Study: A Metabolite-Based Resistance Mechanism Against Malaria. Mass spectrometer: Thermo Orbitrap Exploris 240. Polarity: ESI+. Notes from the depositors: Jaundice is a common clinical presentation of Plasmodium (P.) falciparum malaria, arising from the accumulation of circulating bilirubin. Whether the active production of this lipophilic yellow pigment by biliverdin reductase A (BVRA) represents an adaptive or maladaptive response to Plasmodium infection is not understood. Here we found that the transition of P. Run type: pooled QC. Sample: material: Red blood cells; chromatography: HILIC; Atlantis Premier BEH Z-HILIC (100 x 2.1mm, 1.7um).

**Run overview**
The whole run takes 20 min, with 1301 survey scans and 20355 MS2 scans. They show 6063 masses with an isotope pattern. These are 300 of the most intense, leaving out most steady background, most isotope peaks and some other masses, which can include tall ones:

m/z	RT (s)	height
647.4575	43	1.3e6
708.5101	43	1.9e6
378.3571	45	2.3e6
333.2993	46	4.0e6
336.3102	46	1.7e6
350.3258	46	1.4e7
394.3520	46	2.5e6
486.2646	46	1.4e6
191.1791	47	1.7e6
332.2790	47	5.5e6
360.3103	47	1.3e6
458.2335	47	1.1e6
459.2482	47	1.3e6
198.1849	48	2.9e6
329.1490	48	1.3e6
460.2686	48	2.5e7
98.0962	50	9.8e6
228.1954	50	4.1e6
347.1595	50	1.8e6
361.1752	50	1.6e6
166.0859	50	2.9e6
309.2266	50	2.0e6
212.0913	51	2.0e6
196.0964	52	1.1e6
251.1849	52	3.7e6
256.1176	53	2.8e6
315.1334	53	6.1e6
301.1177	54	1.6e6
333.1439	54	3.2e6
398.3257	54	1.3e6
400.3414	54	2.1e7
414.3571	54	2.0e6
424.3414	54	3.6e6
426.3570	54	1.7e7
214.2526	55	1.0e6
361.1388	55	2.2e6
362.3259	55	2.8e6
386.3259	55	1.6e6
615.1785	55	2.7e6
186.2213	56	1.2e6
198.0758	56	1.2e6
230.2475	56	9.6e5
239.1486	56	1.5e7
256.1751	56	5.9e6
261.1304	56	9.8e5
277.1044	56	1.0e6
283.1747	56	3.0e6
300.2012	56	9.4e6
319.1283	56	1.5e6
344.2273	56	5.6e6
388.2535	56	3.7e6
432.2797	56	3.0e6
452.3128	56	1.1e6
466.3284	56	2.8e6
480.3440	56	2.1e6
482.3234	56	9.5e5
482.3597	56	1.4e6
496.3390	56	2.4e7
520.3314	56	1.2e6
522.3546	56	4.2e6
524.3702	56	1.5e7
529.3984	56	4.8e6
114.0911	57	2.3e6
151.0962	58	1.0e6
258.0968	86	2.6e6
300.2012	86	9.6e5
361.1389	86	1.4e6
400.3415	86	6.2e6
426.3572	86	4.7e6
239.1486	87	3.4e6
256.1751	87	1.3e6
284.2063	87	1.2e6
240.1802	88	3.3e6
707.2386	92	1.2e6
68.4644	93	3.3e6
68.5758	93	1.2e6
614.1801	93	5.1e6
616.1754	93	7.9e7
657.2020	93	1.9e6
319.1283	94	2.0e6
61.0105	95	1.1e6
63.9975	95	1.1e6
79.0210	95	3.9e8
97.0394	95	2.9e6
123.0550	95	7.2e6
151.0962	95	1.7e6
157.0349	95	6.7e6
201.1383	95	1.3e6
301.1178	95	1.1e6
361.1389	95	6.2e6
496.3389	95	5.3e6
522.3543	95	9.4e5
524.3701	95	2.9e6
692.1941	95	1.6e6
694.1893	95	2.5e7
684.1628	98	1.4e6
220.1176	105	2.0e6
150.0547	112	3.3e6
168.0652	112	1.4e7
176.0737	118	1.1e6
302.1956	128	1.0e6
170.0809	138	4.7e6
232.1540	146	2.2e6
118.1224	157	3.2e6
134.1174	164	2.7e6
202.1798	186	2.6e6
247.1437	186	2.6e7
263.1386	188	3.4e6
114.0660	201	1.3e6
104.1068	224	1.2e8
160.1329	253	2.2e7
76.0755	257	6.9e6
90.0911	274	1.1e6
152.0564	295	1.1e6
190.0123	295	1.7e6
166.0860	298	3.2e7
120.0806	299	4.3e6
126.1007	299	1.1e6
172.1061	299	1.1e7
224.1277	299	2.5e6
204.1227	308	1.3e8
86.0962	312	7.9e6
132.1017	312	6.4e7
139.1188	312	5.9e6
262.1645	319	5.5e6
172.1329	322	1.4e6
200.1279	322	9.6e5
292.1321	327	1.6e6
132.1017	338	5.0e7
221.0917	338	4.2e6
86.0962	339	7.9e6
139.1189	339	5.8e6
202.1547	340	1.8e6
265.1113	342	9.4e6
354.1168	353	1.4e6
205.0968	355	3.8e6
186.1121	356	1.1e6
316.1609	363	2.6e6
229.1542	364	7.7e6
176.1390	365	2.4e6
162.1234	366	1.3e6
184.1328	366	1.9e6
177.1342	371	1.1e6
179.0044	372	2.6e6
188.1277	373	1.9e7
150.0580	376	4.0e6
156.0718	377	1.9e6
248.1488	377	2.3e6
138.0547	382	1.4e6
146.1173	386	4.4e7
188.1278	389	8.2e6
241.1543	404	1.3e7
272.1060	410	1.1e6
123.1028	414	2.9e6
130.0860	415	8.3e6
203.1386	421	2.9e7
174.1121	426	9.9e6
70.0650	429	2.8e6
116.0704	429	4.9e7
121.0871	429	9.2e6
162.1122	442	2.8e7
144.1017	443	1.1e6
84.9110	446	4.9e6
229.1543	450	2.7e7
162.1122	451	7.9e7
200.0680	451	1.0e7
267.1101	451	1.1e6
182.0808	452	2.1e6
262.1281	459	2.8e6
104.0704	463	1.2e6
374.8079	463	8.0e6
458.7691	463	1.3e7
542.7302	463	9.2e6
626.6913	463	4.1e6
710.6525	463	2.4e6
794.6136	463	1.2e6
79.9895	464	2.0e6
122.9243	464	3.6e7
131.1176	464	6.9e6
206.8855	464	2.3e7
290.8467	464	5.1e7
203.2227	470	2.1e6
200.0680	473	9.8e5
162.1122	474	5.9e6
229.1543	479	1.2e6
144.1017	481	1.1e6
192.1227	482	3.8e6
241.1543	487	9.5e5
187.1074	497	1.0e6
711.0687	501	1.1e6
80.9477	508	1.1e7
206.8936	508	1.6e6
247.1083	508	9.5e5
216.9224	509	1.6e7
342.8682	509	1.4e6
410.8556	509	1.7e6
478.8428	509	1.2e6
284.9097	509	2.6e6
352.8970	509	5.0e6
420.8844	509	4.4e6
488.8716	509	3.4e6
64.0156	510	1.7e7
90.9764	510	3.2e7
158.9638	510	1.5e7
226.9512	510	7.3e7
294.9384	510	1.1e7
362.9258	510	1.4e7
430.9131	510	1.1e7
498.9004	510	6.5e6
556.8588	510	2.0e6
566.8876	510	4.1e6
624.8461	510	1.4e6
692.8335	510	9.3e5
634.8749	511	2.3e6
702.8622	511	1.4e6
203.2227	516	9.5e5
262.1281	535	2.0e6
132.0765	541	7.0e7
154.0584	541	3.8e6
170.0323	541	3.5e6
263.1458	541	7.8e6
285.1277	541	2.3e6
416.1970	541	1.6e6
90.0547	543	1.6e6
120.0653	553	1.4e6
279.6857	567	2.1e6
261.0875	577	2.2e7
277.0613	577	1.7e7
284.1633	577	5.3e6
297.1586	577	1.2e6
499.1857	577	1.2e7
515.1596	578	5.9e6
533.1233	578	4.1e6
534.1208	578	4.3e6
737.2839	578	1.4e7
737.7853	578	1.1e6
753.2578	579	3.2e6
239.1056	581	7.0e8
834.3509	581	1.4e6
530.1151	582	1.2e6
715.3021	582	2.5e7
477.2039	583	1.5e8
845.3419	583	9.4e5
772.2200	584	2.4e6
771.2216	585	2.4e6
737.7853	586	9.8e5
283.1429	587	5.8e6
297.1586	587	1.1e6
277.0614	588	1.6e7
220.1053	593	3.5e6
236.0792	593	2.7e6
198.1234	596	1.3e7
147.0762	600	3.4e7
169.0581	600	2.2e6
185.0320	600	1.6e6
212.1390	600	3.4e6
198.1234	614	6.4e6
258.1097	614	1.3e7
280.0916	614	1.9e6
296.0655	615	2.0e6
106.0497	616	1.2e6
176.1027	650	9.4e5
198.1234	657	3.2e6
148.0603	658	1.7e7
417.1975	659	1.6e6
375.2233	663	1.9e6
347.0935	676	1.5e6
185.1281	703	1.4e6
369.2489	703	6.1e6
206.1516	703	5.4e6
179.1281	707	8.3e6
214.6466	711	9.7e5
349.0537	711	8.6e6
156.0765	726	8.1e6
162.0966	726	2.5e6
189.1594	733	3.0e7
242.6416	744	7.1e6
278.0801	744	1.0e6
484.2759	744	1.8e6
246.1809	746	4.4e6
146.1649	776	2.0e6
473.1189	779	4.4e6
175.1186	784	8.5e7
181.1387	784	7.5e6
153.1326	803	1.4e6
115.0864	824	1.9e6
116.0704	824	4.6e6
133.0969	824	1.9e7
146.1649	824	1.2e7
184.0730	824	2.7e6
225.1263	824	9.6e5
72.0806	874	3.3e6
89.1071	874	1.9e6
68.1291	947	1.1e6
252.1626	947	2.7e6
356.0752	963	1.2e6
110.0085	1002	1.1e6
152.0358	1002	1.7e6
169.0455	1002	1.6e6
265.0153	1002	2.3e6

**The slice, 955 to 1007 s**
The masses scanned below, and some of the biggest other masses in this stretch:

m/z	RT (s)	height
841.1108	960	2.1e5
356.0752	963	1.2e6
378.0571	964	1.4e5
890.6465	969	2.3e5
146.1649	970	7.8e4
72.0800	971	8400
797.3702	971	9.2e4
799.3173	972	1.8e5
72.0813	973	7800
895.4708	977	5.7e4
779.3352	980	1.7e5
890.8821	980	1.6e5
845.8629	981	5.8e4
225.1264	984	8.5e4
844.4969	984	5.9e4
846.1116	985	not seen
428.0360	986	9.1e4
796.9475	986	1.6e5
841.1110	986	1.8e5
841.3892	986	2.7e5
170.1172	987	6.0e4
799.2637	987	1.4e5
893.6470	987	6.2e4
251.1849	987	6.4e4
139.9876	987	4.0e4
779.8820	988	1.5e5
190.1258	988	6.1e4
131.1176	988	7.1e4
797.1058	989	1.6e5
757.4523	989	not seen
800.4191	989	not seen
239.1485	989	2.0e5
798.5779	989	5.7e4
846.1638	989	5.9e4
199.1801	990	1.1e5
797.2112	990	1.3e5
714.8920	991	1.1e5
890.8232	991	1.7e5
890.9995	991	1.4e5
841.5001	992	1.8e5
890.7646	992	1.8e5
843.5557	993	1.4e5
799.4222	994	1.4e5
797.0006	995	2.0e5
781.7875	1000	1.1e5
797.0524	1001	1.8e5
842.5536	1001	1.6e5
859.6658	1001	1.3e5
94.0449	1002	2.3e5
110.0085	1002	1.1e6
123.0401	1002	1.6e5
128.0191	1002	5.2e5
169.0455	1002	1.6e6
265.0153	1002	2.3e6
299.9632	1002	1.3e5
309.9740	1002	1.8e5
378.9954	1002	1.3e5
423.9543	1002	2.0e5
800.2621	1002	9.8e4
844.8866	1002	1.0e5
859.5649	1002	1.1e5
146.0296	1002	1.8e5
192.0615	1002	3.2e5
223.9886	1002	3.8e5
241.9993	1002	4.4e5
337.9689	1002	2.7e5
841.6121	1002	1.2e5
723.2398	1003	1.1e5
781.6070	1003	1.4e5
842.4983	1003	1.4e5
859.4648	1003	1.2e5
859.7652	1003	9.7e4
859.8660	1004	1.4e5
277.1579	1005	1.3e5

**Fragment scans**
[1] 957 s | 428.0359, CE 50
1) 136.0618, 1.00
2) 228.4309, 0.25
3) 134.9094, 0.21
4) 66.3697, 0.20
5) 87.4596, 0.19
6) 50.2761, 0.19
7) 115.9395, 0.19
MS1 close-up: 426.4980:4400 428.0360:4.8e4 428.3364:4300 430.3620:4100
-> Tentatively Adenosine 3',5'-diphosphate, Nc1ncnc2c1ncn2C1OC(COP(=O)(O)O)C(OP(=O)(O)O)C1O or a related isomer (C10H15N5O10P2, [M+H]+). Some main peaks are unassigned, so the spectrum may be mixed.

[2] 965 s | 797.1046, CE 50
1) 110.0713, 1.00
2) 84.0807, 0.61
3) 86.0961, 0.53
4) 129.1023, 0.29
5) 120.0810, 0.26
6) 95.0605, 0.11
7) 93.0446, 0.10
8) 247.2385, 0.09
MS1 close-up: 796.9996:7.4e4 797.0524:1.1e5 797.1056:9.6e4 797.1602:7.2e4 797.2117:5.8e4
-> No confident formula. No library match. The spectrum may be mixed.

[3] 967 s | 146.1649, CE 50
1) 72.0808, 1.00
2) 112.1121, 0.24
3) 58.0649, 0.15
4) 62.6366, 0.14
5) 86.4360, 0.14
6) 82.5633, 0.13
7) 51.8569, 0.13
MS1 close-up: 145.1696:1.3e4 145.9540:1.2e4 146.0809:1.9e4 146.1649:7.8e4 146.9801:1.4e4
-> Likely spermidine, NCCCCNCCCN or a close isomer (C7H19N3, [M+H]+). Likely class: Organonitrogen compounds.
Ranked candidates for C7H19N3 [M+H]+:
spermidine, NCCCCNCCCN: 45%
other: 55%
Peaks:
58.0649 = C3H8N+ (loss of C4H12N2)
72.0808 = C4H10N+ (loss of C3H10N2)

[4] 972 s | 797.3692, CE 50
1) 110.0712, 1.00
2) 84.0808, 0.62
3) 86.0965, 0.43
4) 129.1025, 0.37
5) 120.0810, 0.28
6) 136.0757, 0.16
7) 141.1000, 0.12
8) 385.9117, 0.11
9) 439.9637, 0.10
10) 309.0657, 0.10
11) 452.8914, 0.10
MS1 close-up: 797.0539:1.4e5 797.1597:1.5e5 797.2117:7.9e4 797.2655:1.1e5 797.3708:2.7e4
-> No confident formula. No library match. The spectrum may be mixed.

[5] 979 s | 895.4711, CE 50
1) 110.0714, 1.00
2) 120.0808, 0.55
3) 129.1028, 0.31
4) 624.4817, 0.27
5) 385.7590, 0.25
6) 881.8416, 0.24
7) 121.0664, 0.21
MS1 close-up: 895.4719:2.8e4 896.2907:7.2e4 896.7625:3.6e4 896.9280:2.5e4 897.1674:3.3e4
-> No confident formula. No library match. The spectrum may be mixed.

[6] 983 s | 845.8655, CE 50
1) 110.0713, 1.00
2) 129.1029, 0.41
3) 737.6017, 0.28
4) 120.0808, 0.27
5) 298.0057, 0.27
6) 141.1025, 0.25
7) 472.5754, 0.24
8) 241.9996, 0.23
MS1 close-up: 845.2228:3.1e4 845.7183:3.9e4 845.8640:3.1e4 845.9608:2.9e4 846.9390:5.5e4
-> No confident formula. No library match. The spectrum may be mixed.

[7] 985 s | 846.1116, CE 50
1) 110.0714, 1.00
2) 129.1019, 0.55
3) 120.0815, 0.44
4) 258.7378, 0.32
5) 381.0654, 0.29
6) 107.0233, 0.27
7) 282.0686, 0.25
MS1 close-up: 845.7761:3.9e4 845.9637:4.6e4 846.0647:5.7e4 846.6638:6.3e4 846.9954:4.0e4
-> No confident formula. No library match.

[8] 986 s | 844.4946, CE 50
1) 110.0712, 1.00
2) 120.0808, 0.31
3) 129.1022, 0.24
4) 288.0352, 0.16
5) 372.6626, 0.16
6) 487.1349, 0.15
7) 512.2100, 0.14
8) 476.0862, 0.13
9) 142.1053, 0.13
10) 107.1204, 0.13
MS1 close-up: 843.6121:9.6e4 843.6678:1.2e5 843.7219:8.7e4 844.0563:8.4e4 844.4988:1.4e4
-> No confident formula. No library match. The spectrum may be mixed.

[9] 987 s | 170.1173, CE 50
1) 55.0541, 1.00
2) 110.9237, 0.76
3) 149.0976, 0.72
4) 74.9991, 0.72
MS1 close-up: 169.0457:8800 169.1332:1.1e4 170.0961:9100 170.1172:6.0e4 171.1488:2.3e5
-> Composition C9H16NO2+; not identified further. Some main peaks are unassigned, so the spectrum may be mixed.

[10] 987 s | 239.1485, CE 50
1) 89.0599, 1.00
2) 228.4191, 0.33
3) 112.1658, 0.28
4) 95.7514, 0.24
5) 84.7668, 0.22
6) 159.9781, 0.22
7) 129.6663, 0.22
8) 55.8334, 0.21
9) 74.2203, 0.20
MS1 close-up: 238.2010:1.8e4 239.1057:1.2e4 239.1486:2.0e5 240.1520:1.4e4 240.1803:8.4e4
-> Composition C10H23O6+; not identified further. A better scan would help confirm this. Some main peaks are unassigned, so the spectrum may be mixed.

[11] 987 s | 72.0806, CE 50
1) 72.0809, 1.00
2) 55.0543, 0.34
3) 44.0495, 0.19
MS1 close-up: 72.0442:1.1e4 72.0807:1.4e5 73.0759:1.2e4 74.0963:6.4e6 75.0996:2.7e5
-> Ion C4H10N+, likely [M+H]+ of C4H9N; structure open.
Ranked candidates for C4H9N [M+H]+:
Pyrrolidine, C1CCNC1: 18%
butan-1-imine, CCCC=N: 3%
other: 79%
Peaks:
44.0495 = C2H6N+ (loss of C2H4)
55.0543 = C4H7+ (loss of NH3)
72.0809 = C4H10N+ (precursor)

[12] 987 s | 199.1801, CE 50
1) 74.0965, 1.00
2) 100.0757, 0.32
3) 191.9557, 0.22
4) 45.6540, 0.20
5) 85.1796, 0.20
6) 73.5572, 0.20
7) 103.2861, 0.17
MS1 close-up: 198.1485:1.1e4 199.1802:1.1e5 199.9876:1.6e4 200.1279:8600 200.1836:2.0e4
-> Ion C11H23N2O+, likely [M+H]+ of C11H22N2O; structure open.
Ranked candidates for C11H22N2O [M+H]+:
3-cyclohexyl-1,1-diethylurea, CCN(CC)C(=O)NC1CCCCC1: 40%
other: 60%
Peaks:
74.0965 = C4H12N+
100.0757 = C5H10NO+ (loss of C6H13N)

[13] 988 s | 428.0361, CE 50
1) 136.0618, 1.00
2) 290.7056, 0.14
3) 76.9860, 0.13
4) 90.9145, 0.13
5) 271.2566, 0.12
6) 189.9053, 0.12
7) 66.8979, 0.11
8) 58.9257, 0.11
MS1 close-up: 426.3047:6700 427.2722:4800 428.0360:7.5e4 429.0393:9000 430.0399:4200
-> Ion C10H16N5O10P2+, likely [M+H]+ of C10H15N5O10P2; structure open.
Ranked candidates for C10H15N5O10P2 [M+H]+:
Adenosine 5'-diphosphate, Nc1ncnc2c1ncn2C1OC(COP(=O)(O)OP(=O)(O)O)C(O)C1O: 19%
Adenosine 3',5'-diphosphate, Nc1ncnc2c1ncn2C1OC(COP(=O)(O)O)C(OP(=O)(O)O)C1O: 4%
adenosine-2'-5'-diphosphate, Nc1ncnc2c1ncn2C1OC(COP(=O)(O)O)C(O)C1OP(=O)(O)O: 4%
other: 73%
Peaks:
136.0618 = C5H6N5+

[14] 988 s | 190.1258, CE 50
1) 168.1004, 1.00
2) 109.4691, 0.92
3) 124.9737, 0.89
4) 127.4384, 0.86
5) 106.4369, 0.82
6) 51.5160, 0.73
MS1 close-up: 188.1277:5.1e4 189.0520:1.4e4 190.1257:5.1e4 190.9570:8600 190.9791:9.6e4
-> Best ion formula, uncertain: C9H20NOS+. A better scan would help confirm this. Some main peaks are unassigned, so the spectrum may be mixed.

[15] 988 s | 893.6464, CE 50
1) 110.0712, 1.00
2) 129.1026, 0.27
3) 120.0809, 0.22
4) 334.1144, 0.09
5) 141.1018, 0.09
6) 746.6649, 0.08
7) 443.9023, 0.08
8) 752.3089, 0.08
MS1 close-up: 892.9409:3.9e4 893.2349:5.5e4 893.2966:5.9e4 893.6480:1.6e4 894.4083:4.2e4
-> No confident formula. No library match. The spectrum may be mixed.

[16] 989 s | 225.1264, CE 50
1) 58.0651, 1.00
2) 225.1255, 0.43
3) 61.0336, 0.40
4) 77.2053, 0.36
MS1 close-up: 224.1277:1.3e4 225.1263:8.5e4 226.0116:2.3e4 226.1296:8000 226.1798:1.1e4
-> Composition C8H21N2O3S+; not identified further. Likely class: Organic sulfonic acids and derivatives. A better scan would help confirm this.
Peaks:
58.0651 = C3H8N+
225.1255 = C8H21N2O3S+ (precursor)

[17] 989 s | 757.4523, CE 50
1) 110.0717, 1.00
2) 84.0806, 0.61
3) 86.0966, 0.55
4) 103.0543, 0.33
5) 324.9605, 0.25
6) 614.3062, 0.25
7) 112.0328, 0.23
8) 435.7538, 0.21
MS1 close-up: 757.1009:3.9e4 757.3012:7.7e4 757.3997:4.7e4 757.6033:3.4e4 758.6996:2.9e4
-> No confident formula. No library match.

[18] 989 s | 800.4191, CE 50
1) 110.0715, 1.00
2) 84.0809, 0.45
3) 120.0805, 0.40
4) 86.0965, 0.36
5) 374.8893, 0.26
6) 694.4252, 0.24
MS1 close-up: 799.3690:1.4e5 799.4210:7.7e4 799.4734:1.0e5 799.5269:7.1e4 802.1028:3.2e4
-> No confident formula. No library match.

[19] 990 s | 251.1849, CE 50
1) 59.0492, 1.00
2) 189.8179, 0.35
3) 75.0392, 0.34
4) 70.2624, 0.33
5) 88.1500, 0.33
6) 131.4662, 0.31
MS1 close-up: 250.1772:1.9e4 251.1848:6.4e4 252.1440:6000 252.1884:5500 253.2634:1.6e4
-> Best ion formula, uncertain: C12H27O5+. Some main peaks are unassigned, so the spectrum may be mixed.

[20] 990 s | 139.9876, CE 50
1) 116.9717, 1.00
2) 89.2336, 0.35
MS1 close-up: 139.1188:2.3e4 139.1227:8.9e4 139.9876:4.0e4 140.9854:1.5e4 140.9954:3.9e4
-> Likely inorganic or metal-containing ion. A better scan would help confirm this.

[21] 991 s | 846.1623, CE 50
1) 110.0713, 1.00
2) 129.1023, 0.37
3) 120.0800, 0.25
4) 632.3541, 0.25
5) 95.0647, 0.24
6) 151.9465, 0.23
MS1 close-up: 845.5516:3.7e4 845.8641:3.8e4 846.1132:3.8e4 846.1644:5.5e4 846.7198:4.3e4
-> No confident formula. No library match. The spectrum may be mixed.

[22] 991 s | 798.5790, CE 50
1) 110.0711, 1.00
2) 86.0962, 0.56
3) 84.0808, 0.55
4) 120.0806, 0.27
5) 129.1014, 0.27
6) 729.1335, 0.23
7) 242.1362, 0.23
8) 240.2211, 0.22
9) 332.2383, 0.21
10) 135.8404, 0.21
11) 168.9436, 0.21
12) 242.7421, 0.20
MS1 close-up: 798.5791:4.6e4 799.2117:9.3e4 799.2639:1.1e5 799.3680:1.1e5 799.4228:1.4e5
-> No confident formula. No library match. The spectrum may be mixed.

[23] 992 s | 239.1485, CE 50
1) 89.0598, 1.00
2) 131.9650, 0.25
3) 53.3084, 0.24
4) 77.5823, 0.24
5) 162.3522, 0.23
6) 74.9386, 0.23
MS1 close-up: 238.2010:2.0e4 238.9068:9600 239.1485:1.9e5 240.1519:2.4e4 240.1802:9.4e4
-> [M+H]+ of C10H22O6; best candidate, uncertain: pentaethylene glycol, OCCOCCOCCOCCOCCO. Some main peaks are unassigned, so the spectrum may be mixed.

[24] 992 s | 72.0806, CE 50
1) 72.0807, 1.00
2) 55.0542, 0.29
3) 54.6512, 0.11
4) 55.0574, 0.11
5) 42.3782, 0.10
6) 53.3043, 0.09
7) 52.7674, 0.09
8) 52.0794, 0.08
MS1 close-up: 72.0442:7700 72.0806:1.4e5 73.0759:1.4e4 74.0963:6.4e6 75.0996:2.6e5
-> Composition C4H10N+; not identified further.

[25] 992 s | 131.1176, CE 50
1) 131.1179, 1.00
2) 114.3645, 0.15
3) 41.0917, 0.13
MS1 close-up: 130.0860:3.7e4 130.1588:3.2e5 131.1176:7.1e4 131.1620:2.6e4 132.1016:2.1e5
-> Best ion formula, uncertain: C6H15N2O+. A better scan would help confirm this.

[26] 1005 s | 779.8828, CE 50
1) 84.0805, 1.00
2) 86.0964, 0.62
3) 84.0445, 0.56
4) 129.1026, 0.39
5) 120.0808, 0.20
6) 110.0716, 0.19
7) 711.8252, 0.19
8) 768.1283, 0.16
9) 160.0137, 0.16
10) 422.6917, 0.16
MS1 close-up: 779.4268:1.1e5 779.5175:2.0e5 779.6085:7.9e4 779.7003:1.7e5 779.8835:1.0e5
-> No confident formula. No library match. The spectrum may be mixed.

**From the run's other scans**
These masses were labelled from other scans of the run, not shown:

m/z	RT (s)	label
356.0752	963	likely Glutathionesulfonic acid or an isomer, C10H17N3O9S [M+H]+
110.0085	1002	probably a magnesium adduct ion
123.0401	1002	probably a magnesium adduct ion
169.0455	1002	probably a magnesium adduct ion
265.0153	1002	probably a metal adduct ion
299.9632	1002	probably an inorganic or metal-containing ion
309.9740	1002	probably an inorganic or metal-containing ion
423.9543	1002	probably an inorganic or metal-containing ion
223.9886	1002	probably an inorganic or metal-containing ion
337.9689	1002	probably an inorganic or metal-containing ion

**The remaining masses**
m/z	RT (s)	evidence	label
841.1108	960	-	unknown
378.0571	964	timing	probably [M+Na]+ of the molecule that gives 356.0752 (likely Glutathionesulfonic acid or an isomer)
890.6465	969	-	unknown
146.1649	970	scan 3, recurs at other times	likely spermidine or an isomer, C7H19N3 [M+H]+ (perhaps background, or a peak's tail)
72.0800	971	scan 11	probably C4H9N [M+H]+
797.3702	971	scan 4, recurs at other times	unknown (perhaps background, or a peak's tail)
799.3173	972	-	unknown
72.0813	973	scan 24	probably C4H10N+
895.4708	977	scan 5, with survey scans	probably an isotope peak of 893.4692
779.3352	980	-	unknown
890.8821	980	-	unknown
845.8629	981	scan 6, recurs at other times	unknown (perhaps background, or a peak's tail)
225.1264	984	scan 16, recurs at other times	probably C8H21N2O3S+ (perhaps background, or a peak's tail)
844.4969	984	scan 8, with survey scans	probably an isotope peak of 844.1649
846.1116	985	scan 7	unknown
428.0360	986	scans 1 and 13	tentatively Adenosine 3',5'-diphosphate or an isomer, C10H15N5O10P2 [M+H]+ (the spectrum may be mixed)
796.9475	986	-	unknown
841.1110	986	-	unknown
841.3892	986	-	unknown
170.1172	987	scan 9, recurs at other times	probably C9H16NO2+ (the spectrum may be mixed) (perhaps background, or a peak's tail)
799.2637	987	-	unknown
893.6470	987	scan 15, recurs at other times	unknown (perhaps background, or a peak's tail)
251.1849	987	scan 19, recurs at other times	tentatively C12H27O5+ (the spectrum may be mixed) (perhaps background, or a peak's tail)
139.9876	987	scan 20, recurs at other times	probably an inorganic or metal-containing ion (perhaps background, or a peak's tail)
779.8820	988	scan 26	unknown
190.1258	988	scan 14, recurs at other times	tentatively C9H20NOS+ (the spectrum may be mixed) (perhaps background, or a peak's tail)
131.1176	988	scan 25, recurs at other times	tentatively C6H15N2O+ (perhaps background, or a peak's tail)
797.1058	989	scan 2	unknown
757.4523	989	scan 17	unknown
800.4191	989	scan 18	unknown
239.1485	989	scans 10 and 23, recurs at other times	tentatively pentaethylene glycol, C10H22O6 [M+H]+ (the spectrum may be mixed), usually a lab contaminant (perhaps background, or a peak's tail)
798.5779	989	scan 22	unknown
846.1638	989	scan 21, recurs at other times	unknown (perhaps background, or a peak's tail)
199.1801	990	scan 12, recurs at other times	probably C11H22N2O [M+H]+ (perhaps background, or a peak's tail)
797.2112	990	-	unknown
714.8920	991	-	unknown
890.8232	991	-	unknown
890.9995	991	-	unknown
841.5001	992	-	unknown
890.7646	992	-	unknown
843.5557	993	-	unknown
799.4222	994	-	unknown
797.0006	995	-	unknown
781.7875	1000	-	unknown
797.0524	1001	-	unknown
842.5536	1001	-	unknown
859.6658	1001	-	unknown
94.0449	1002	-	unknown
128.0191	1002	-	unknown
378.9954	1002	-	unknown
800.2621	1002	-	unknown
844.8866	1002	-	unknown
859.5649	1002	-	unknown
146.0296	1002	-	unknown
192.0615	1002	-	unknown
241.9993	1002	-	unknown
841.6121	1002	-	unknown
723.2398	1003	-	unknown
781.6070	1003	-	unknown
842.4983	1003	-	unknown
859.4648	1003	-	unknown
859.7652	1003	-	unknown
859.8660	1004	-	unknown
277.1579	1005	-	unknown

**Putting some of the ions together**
- At 963 s, 2 masses probably come from one molecule, likely Glutathionesulfonic acid or an isomer (C10H17N3O9S): 356.0752 [M+H]+ and 378.0571 [M+Na]+.